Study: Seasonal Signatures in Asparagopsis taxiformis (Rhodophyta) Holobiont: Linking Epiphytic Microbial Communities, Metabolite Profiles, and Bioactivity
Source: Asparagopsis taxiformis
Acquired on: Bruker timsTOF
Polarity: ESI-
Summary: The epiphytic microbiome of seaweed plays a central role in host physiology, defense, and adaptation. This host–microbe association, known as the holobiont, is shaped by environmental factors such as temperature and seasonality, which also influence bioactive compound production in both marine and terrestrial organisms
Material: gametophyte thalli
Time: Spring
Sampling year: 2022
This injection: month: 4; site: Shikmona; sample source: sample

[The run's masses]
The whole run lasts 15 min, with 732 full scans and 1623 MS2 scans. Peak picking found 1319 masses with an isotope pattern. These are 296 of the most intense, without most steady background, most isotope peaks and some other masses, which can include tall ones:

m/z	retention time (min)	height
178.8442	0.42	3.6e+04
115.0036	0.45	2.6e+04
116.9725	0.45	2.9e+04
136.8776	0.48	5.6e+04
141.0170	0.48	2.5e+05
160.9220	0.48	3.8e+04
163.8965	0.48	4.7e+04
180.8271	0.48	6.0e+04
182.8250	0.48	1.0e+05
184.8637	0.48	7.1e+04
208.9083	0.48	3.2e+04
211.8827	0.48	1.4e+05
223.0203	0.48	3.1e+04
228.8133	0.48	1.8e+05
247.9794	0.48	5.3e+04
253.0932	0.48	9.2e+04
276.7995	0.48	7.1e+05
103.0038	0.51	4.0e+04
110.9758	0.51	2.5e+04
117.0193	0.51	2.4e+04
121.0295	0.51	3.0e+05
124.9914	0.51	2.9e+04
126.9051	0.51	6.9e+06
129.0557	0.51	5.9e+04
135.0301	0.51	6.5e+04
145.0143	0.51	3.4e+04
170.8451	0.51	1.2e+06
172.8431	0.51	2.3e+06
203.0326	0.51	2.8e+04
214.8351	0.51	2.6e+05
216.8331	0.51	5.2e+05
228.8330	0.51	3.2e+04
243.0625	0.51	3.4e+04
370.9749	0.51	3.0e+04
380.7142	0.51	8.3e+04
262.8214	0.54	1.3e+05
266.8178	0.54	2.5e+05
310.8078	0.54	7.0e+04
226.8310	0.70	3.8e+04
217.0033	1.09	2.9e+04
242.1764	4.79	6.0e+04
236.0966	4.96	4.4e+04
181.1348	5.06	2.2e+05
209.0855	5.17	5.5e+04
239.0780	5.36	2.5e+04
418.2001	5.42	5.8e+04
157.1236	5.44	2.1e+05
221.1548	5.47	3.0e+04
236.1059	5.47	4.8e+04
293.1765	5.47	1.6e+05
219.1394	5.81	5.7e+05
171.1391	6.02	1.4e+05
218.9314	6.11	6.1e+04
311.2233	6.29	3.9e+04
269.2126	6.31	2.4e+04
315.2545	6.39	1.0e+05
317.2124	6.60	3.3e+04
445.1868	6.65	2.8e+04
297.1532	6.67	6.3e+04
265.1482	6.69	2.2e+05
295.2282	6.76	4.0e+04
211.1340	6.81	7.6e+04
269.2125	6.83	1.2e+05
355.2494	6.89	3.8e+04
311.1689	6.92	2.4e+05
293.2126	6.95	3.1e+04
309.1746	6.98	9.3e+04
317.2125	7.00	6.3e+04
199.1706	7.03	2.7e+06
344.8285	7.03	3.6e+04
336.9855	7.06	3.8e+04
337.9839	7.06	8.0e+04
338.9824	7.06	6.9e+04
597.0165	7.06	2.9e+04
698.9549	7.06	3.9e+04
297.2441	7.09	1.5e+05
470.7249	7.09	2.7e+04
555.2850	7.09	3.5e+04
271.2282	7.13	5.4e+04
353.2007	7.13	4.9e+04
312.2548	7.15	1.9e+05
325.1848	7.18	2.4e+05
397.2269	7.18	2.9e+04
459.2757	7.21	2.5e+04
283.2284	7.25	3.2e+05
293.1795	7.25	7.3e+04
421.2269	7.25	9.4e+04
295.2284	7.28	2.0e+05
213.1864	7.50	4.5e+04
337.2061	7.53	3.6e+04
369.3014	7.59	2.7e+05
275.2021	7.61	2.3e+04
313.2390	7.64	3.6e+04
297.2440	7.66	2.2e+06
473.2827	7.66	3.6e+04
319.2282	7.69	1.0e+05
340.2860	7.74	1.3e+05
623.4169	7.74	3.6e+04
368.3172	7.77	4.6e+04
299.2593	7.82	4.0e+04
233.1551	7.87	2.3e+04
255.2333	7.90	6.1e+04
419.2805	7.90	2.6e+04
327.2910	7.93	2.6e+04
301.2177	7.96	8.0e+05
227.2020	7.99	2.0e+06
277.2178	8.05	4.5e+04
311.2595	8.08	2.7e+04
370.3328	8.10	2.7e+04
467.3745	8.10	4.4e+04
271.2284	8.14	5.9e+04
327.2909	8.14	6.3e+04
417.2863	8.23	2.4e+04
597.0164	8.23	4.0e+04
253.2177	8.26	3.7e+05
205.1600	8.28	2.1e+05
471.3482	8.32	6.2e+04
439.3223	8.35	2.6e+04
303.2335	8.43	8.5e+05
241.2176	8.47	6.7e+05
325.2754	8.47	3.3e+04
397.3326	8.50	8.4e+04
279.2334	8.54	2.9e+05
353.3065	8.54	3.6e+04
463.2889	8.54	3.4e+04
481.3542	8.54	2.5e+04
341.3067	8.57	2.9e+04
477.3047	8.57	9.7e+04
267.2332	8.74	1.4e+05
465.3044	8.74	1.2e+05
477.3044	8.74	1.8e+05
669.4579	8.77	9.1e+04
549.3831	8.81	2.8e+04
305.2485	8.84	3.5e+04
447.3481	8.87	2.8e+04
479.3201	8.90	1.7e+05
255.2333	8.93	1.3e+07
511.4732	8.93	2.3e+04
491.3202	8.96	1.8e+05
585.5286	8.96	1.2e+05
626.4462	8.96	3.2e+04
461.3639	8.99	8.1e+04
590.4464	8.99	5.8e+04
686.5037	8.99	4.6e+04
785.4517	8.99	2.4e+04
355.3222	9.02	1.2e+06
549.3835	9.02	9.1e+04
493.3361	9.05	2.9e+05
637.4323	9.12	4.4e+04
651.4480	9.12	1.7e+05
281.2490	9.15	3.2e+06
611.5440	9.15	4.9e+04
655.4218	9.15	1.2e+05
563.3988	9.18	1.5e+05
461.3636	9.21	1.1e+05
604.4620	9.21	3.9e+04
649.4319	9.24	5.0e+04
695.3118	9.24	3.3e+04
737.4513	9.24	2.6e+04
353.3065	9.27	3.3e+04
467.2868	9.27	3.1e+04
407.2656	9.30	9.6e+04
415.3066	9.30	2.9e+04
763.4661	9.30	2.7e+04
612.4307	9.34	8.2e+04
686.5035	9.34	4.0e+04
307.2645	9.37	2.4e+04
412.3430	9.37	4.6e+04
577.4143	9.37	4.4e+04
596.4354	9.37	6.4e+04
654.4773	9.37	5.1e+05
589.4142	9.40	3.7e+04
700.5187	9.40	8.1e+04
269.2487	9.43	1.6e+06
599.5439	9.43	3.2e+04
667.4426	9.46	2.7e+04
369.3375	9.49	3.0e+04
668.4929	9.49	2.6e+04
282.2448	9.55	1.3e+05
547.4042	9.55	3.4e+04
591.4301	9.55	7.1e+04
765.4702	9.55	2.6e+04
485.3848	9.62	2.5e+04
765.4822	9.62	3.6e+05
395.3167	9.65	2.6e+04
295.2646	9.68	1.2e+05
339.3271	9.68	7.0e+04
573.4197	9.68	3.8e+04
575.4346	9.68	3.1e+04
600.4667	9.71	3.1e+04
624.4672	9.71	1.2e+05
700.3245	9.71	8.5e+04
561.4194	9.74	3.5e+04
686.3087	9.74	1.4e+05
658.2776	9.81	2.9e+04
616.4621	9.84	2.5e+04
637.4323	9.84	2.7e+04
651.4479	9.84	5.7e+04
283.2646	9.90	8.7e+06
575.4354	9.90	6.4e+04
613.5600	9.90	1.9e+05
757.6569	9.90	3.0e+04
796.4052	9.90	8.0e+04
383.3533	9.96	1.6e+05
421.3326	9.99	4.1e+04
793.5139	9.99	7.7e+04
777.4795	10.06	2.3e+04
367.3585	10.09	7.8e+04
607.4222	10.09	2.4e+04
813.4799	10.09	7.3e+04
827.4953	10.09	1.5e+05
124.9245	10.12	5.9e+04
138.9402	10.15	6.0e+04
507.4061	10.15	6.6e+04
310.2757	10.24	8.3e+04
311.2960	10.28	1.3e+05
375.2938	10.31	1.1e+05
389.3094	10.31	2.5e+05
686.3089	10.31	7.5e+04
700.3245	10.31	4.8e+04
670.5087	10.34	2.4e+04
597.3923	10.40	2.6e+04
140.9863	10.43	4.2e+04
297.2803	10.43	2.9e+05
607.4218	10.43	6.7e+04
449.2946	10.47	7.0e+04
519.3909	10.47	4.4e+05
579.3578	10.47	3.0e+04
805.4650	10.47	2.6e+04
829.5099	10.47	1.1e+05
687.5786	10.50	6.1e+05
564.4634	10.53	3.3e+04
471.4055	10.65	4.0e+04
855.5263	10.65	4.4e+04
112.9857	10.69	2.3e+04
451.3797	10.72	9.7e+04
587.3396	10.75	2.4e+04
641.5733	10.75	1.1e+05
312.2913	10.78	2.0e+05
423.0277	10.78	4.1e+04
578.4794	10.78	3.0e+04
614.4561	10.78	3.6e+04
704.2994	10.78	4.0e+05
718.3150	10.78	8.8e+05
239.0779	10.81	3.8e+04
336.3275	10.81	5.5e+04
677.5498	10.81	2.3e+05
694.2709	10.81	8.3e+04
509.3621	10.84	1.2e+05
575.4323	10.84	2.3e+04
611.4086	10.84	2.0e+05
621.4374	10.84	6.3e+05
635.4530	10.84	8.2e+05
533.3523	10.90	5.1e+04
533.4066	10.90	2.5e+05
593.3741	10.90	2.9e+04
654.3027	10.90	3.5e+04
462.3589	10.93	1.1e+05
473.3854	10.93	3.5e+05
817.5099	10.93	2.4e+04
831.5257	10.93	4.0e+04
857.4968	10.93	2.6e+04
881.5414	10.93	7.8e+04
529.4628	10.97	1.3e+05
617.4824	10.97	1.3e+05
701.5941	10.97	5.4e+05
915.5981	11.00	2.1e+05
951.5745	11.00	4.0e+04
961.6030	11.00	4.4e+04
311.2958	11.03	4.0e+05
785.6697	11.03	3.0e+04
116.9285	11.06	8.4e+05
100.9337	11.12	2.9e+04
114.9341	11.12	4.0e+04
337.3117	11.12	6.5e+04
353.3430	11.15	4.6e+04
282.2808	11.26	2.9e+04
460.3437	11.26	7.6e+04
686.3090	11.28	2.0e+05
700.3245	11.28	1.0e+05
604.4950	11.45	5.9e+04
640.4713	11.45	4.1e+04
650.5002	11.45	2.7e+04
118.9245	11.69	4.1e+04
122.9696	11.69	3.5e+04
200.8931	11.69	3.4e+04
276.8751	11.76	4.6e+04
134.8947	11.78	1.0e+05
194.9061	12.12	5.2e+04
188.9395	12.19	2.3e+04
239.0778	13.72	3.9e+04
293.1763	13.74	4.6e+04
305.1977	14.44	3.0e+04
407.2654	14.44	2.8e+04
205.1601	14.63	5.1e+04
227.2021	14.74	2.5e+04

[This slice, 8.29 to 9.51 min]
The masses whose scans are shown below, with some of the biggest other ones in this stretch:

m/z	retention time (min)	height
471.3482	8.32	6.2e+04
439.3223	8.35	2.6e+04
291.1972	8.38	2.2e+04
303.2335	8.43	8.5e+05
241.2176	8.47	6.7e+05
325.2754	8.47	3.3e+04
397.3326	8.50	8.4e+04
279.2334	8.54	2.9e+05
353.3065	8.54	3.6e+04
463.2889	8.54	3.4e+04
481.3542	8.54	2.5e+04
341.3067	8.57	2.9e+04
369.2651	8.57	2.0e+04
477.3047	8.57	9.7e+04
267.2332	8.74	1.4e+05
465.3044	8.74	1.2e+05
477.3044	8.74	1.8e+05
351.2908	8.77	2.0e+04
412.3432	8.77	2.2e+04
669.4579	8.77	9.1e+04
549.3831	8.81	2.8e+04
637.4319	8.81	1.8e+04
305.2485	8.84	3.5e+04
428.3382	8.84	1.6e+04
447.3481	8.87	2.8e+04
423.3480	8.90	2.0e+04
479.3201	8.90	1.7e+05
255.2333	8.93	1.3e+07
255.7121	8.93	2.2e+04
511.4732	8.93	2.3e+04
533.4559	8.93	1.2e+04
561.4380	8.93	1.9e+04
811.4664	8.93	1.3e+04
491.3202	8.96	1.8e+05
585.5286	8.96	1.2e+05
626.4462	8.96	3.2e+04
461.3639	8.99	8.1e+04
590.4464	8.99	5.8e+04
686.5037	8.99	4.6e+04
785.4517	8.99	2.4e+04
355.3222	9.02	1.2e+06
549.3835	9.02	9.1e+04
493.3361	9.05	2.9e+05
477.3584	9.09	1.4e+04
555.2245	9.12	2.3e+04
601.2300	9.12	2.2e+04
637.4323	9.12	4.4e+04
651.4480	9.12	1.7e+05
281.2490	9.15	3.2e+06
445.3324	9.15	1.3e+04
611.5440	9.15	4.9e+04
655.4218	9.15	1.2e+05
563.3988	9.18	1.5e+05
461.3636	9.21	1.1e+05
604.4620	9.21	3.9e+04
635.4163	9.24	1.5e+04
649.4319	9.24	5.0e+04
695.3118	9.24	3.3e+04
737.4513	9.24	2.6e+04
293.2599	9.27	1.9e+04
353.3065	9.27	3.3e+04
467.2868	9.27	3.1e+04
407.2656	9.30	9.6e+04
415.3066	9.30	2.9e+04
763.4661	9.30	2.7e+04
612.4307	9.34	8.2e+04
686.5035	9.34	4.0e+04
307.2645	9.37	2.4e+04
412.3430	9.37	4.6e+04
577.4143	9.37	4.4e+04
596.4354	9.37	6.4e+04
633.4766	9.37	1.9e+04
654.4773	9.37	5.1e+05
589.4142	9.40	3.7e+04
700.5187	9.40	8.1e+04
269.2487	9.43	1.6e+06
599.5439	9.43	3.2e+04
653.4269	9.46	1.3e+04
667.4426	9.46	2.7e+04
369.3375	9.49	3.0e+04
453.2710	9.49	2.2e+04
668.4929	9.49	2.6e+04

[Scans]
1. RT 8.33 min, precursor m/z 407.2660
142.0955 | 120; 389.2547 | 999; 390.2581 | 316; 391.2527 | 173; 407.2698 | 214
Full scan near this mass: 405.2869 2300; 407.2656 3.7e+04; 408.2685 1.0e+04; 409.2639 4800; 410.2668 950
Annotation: Tentative composition C20H39O8-. This scan alone may not settle the call.
Peaks: 407.2698 precursor; 389.2547 C20H37O7- loss of H2O

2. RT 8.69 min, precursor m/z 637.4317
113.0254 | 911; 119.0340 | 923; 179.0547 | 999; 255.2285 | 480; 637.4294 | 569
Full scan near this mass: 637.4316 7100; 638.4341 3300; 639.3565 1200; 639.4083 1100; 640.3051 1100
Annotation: Tentative composition C36H61O9-. This ion alone may not settle the call.

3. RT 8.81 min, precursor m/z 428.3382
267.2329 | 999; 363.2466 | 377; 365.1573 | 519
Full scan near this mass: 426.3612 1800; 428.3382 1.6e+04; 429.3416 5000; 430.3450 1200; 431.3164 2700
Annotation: Likely formula C24H47NO5 ([M-H]-, ion C24H46NO5-).
Peaks: 267.2329 C17H31O2-

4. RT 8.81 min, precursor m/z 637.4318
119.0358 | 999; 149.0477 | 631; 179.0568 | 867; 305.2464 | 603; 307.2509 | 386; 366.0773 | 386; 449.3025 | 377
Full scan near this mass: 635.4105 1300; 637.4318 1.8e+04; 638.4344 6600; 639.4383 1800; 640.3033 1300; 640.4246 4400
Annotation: Tentative composition C36H61O9-. This ion alone may not settle the call.

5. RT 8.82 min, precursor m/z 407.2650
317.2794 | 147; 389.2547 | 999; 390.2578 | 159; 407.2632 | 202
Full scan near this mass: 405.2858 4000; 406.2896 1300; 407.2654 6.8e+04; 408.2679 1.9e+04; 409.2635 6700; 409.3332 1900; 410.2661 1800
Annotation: Tentative composition C20H39O8-.
Peaks: 407.2632 precursor; 389.2547 C20H37O7- loss of H2O

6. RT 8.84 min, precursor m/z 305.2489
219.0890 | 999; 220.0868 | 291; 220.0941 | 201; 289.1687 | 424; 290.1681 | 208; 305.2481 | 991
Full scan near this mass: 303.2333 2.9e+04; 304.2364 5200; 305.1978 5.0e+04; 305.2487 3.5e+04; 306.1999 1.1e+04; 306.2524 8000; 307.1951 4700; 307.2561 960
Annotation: Tentative composition C20H33O2-. This scan alone may not settle the call. Some main peaks are unassigned, so the spectrum may be mixed. The spectrum may be mixed.

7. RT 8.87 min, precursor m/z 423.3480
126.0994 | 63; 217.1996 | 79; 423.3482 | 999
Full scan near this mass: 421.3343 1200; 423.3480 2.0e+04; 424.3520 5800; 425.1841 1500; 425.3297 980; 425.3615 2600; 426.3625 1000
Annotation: Tentative composition C26H47O4-. This scan alone may not settle the call.

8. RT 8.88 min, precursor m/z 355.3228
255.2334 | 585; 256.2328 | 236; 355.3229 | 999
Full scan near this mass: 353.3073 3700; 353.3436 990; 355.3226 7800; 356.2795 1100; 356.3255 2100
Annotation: Composition C22H43O3-; not identified further. Class: Fatty Acyls.
Peaks: 355.3229 precursor; 255.2334 C16H31O2-

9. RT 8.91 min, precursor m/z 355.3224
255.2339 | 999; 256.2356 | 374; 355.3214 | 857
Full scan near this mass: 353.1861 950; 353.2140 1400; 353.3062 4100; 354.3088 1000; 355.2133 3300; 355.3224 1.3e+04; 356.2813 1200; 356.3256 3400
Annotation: Composition C22H43O3-; not identified further. Class: Fatty Acyls.
Peaks: 355.3214 precursor; 255.2339 C16H31O2-

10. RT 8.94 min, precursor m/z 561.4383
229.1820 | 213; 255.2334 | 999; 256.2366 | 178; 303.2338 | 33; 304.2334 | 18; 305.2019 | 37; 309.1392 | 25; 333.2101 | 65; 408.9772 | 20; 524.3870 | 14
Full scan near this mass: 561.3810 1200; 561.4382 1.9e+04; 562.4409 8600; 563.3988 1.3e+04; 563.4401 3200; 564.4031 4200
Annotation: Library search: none. Candidate ion formulas, none certain: C32H57N4O4- 0.15.

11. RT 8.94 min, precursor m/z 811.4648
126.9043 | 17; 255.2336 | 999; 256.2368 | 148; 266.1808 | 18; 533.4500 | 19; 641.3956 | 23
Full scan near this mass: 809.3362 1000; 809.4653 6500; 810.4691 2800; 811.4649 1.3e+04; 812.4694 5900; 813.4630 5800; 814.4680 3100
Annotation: Tentative composition C46H67O12-.
Peaks: 255.2336 C16H31O2-

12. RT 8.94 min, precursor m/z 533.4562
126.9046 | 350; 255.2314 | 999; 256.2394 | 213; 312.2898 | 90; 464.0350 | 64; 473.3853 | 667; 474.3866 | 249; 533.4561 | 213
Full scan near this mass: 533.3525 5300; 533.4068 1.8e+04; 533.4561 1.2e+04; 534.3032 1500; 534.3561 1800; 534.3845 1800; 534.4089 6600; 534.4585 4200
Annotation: Composition C32H62NaO4-; not identified further. This ion alone may not settle the call. The spectrum may be mixed.

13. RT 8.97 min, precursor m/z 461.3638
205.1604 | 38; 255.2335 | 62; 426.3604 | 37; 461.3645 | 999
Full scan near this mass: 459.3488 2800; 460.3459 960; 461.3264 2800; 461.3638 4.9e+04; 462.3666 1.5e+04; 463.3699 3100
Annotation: Composition C29H49O4-; not identified further.
Peaks: 461.3645 precursor; 255.2335 C16H31O2-; 205.1604 C14H21O-

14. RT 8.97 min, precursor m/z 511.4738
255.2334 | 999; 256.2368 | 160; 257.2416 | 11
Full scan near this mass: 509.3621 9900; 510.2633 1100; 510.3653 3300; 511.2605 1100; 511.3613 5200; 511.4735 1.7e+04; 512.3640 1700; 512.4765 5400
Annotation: Composition C32H63O4-; not identified further.
Peaks: 255.2334 C16H31O2-

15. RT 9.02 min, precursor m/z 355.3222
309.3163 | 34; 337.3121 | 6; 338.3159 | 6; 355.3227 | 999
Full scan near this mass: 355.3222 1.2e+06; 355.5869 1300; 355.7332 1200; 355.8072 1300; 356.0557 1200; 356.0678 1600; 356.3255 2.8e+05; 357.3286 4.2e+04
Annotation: Composition C22H43O3-; not identified further. Class: Fatty Acyls.
Peaks: 355.3227 precursor; 337.3121 C22H41O2- loss of H2O; 309.3163 C21H41O- loss of CH2O2

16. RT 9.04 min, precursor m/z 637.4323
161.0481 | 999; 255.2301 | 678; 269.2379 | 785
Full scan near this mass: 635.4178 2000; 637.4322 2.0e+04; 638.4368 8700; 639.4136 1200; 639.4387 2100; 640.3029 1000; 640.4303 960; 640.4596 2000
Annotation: Tentative composition C36H61O9-. This scan alone may not settle the call. Some main peaks are unassigned, so the spectrum may be mixed.

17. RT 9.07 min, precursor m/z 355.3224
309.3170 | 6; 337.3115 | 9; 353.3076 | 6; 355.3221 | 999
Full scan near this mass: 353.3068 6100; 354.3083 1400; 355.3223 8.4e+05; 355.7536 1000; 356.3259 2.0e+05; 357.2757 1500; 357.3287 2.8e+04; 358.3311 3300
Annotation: Composition C22H43O3-; not identified further. Class: Fatty Acyls.
Peaks: 355.3221 precursor; 337.3115 C22H41O2- loss of H2O; 309.3170 C21H41O- loss of CH2O2

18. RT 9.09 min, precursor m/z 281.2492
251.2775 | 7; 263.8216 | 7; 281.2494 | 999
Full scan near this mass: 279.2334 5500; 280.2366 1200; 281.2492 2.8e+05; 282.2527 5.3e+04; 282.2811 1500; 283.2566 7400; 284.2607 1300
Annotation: Composition C18H33O2-; not identified further. This scan alone may not settle the call.

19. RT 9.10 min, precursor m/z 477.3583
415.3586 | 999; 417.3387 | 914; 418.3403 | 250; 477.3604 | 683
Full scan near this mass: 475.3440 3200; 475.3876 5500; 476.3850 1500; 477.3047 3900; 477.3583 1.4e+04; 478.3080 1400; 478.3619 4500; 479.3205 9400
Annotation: Tentative composition C29H49O5-. Class: Steroids and steroid derivatives.
Peaks: 477.3604 precursor; 417.3387 C27H45O3- loss of C2H4O2; 415.3586 C28H47O2- loss of CH2O3

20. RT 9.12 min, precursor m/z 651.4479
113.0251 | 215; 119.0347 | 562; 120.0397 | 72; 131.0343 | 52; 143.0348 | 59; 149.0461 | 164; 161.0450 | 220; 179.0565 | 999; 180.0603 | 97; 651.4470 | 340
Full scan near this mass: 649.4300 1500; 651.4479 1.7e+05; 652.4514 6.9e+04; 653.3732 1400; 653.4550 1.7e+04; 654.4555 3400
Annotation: Tentative composition C37H63O9-. This scan alone may not settle the call.
Peaks: 651.4470 precursor; 179.0565 C6H11O6-; 161.0450 C6H9O5-; 149.0461 C5H9O5-; 143.0348 C6H7O4-; 131.0343 C5H7O4-; 119.0347 C4H7O4-; 113.0251 C5H5O3-

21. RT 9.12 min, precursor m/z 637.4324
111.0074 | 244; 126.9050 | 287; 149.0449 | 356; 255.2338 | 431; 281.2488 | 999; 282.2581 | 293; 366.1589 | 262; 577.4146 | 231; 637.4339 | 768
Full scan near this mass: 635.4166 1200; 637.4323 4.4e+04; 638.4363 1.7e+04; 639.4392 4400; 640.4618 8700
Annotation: Tentative composition C36H61O9-. This scan alone may not settle the call.
Peaks: 637.4339 precursor; 281.2488 C18H33O2-; 255.2338 C16H31O2-; 149.0449 C5H9O5-

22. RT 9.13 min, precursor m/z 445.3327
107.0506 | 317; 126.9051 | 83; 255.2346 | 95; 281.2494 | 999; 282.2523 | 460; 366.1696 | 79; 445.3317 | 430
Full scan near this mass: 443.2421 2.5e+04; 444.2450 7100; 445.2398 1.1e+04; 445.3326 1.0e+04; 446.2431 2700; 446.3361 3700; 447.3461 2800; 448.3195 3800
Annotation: Composition C28H45O4-; not identified further.
Peaks: 445.3317 precursor; 281.2494 C18H33O2-; 107.0506 C7H7O-

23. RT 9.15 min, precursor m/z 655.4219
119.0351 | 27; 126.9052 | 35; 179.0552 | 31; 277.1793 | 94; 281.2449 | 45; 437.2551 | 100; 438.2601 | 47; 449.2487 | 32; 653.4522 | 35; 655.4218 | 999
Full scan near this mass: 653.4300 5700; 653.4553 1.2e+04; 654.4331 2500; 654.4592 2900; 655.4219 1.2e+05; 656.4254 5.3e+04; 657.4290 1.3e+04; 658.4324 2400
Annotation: Tentative composition C39H59O8-. This scan alone may not settle the call.

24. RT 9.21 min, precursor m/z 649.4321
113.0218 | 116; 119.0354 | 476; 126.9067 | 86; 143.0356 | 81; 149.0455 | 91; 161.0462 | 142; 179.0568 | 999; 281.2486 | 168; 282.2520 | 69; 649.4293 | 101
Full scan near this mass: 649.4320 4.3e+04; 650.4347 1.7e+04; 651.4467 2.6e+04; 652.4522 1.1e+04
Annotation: Composition C37H61O9-; not identified further. This scan alone may not settle the call.
Peaks: 649.4293 precursor; 281.2486 C18H33O2-; 179.0568 C6H11O6-; 161.0462 C6H9O5-; 149.0455 C5H9O5-; 143.0356 C6H7O4-; 119.0354 C4H7O4-

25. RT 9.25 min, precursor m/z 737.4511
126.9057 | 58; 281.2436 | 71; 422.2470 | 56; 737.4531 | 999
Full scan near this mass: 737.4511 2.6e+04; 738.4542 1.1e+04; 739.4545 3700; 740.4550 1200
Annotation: Tentative composition C37H69O12S-. This scan alone may not settle the call.

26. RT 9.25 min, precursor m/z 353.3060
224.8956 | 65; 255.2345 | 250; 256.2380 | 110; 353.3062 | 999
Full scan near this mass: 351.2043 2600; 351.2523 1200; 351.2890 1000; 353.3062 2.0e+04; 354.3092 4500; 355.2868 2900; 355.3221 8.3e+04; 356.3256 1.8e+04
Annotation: Composition C22H41O3-; not identified further. This scan alone may not settle the call.

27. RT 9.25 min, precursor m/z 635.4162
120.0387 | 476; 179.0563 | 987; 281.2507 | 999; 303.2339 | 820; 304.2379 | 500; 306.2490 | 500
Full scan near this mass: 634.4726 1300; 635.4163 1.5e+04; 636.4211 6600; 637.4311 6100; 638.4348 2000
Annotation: Tentative composition C36H59O9-. This scan alone may not settle the call.

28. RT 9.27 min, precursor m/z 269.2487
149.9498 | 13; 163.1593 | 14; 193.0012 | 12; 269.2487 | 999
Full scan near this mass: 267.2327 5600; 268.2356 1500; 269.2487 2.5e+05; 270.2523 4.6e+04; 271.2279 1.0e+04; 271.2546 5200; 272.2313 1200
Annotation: Tentative composition C17H33O2-.

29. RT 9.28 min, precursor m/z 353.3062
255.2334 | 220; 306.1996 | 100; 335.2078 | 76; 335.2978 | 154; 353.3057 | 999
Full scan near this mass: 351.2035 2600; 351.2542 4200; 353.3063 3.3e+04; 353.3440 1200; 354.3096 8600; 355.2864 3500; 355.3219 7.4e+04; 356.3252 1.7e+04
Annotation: Composition C22H41O3-; not identified further. This scan alone may not settle the call.

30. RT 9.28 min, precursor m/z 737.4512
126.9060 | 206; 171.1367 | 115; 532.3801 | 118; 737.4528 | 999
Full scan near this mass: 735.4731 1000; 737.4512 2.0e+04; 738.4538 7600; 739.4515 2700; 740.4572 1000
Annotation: Composition C37H69O12S-; not identified further. This scan alone may not settle the call.

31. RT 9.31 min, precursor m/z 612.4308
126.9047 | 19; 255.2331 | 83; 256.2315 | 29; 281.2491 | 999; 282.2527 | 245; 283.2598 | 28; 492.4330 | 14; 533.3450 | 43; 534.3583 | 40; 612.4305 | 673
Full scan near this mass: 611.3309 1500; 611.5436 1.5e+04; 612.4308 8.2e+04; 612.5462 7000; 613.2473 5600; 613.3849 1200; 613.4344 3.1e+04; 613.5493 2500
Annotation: Tentative composition C32H63NNaO6S-. This ion alone may not settle the call.
Peaks: 612.4305 precursor; 281.2491 C18H33O2-; 255.2331 C16H31O2-

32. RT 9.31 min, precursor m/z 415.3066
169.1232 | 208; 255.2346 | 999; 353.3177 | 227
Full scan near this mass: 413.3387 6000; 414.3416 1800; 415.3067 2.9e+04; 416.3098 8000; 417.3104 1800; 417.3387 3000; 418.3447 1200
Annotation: Composition C23H43O6-; not identified further. This scan alone may not settle the call.

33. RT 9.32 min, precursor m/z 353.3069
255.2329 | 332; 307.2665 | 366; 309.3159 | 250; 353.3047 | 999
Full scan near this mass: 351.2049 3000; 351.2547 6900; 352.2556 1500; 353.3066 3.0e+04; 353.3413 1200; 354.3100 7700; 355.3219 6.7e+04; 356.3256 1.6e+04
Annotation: Composition C22H41O3-; not identified further.
Peaks: 353.3047 precursor; 309.3159 C21H41O- loss of CO2; 255.2329 C16H31O2- loss of C6H10O

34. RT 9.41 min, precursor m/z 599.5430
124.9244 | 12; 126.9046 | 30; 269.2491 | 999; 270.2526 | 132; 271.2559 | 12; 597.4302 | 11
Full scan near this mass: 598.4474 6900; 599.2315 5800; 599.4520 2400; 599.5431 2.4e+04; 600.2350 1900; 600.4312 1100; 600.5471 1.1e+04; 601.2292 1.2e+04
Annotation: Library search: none. Candidate ion formulas, none certain: C40H71O3- 0.41.

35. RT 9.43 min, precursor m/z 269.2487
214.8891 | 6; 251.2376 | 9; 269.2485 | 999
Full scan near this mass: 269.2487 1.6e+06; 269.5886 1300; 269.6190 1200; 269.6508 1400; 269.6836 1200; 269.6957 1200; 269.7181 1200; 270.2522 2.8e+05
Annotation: Composition C17H33O2-; not identified further. This scan alone may not settle the call.
Chance of each structure for C17H34O2 [M-H]-: Isopropyl myristate, CCCCCCCCCCCCCC(=O)OC(C)C: 26%; none of these: 74%
Peaks: 269.2485 precursor; 251.2376 C17H31O- loss of H2O

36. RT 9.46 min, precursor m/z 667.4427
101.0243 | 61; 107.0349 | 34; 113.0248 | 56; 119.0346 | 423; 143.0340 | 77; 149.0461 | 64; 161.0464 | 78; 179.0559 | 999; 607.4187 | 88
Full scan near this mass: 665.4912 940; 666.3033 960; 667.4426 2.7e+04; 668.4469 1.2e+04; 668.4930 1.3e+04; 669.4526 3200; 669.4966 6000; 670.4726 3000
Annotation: Tentative composition C37H63O10-.
Peaks: 179.0559 C6H11O6-; 161.0464 C6H9O5-; 149.0461 C5H9O5-; 119.0346 C4H7O4-; 113.0248 C5H5O3-; 101.0243 C4H5O3-

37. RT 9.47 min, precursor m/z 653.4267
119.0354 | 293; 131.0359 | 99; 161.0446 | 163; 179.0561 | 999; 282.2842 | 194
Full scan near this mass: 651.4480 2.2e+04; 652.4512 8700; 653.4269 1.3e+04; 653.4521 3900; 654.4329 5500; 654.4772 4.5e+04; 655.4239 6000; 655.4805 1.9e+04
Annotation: Tentative composition C36H61O10-.
Peaks: 179.0561 C6H11O6-; 161.0446 C6H9O5-; 131.0359 C5H7O4-; 119.0354 C4H7O4-

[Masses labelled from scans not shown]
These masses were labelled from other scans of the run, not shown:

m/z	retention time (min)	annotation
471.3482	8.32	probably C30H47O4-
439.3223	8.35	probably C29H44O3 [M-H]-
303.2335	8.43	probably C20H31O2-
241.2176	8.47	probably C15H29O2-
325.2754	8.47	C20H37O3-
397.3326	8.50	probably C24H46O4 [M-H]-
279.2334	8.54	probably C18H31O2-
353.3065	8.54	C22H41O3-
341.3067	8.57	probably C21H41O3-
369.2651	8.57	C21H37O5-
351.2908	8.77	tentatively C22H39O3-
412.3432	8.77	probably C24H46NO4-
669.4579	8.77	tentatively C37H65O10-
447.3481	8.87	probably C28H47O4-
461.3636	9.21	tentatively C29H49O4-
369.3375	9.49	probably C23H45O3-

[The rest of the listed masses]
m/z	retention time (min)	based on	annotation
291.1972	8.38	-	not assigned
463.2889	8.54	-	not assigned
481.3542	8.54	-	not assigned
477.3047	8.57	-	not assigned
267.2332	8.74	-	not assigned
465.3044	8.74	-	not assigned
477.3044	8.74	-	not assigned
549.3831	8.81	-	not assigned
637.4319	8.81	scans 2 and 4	tentatively C36H61O9-
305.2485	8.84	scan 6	tentatively C20H33O2- (the spectrum may be mixed)
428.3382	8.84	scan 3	probably C24H47NO5 [M-H]-
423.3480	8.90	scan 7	tentatively C26H47O4-
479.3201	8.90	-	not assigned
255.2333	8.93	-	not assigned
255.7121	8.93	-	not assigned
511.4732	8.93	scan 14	C32H63O4-
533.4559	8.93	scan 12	probably C32H62NaO4- (the spectrum may be mixed)
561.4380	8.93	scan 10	not assigned
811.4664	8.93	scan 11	tentatively C46H67O12-
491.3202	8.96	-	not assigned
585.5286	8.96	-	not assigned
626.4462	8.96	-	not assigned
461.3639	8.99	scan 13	C29H49O4-
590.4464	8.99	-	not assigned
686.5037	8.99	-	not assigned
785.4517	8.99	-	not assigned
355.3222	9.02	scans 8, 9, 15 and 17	C22H43O3-
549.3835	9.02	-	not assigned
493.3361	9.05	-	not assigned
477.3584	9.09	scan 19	tentatively C29H49O5-
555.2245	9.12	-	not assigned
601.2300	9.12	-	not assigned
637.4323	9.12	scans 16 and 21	tentatively C36H61O9- (the spectrum may be mixed)
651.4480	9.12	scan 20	tentatively C37H63O9-
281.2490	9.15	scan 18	probably C18H33O2-
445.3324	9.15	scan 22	C28H45O4-
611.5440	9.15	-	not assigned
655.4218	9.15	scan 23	tentatively C39H59O8-
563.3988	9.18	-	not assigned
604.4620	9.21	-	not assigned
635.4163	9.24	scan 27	tentatively C36H59O9-
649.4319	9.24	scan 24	probably C37H61O9-
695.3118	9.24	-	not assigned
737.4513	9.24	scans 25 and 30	tentatively C37H69O12S-
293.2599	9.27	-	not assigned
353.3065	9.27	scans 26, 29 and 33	probably C22H41O3-
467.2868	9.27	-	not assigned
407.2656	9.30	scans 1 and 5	tentatively C20H39O8-
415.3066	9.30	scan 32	probably C23H43O6-
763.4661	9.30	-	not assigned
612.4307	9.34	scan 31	tentatively C32H63NNaO6S-
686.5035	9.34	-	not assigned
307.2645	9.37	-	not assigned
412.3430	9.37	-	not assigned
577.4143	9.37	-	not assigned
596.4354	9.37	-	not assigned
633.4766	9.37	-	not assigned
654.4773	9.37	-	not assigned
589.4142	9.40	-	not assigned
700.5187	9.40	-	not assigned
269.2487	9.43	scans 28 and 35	tentatively C17H33O2-
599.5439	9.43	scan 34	not assigned
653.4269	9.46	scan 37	tentatively C36H61O10-
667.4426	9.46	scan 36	tentatively C37H63O10-
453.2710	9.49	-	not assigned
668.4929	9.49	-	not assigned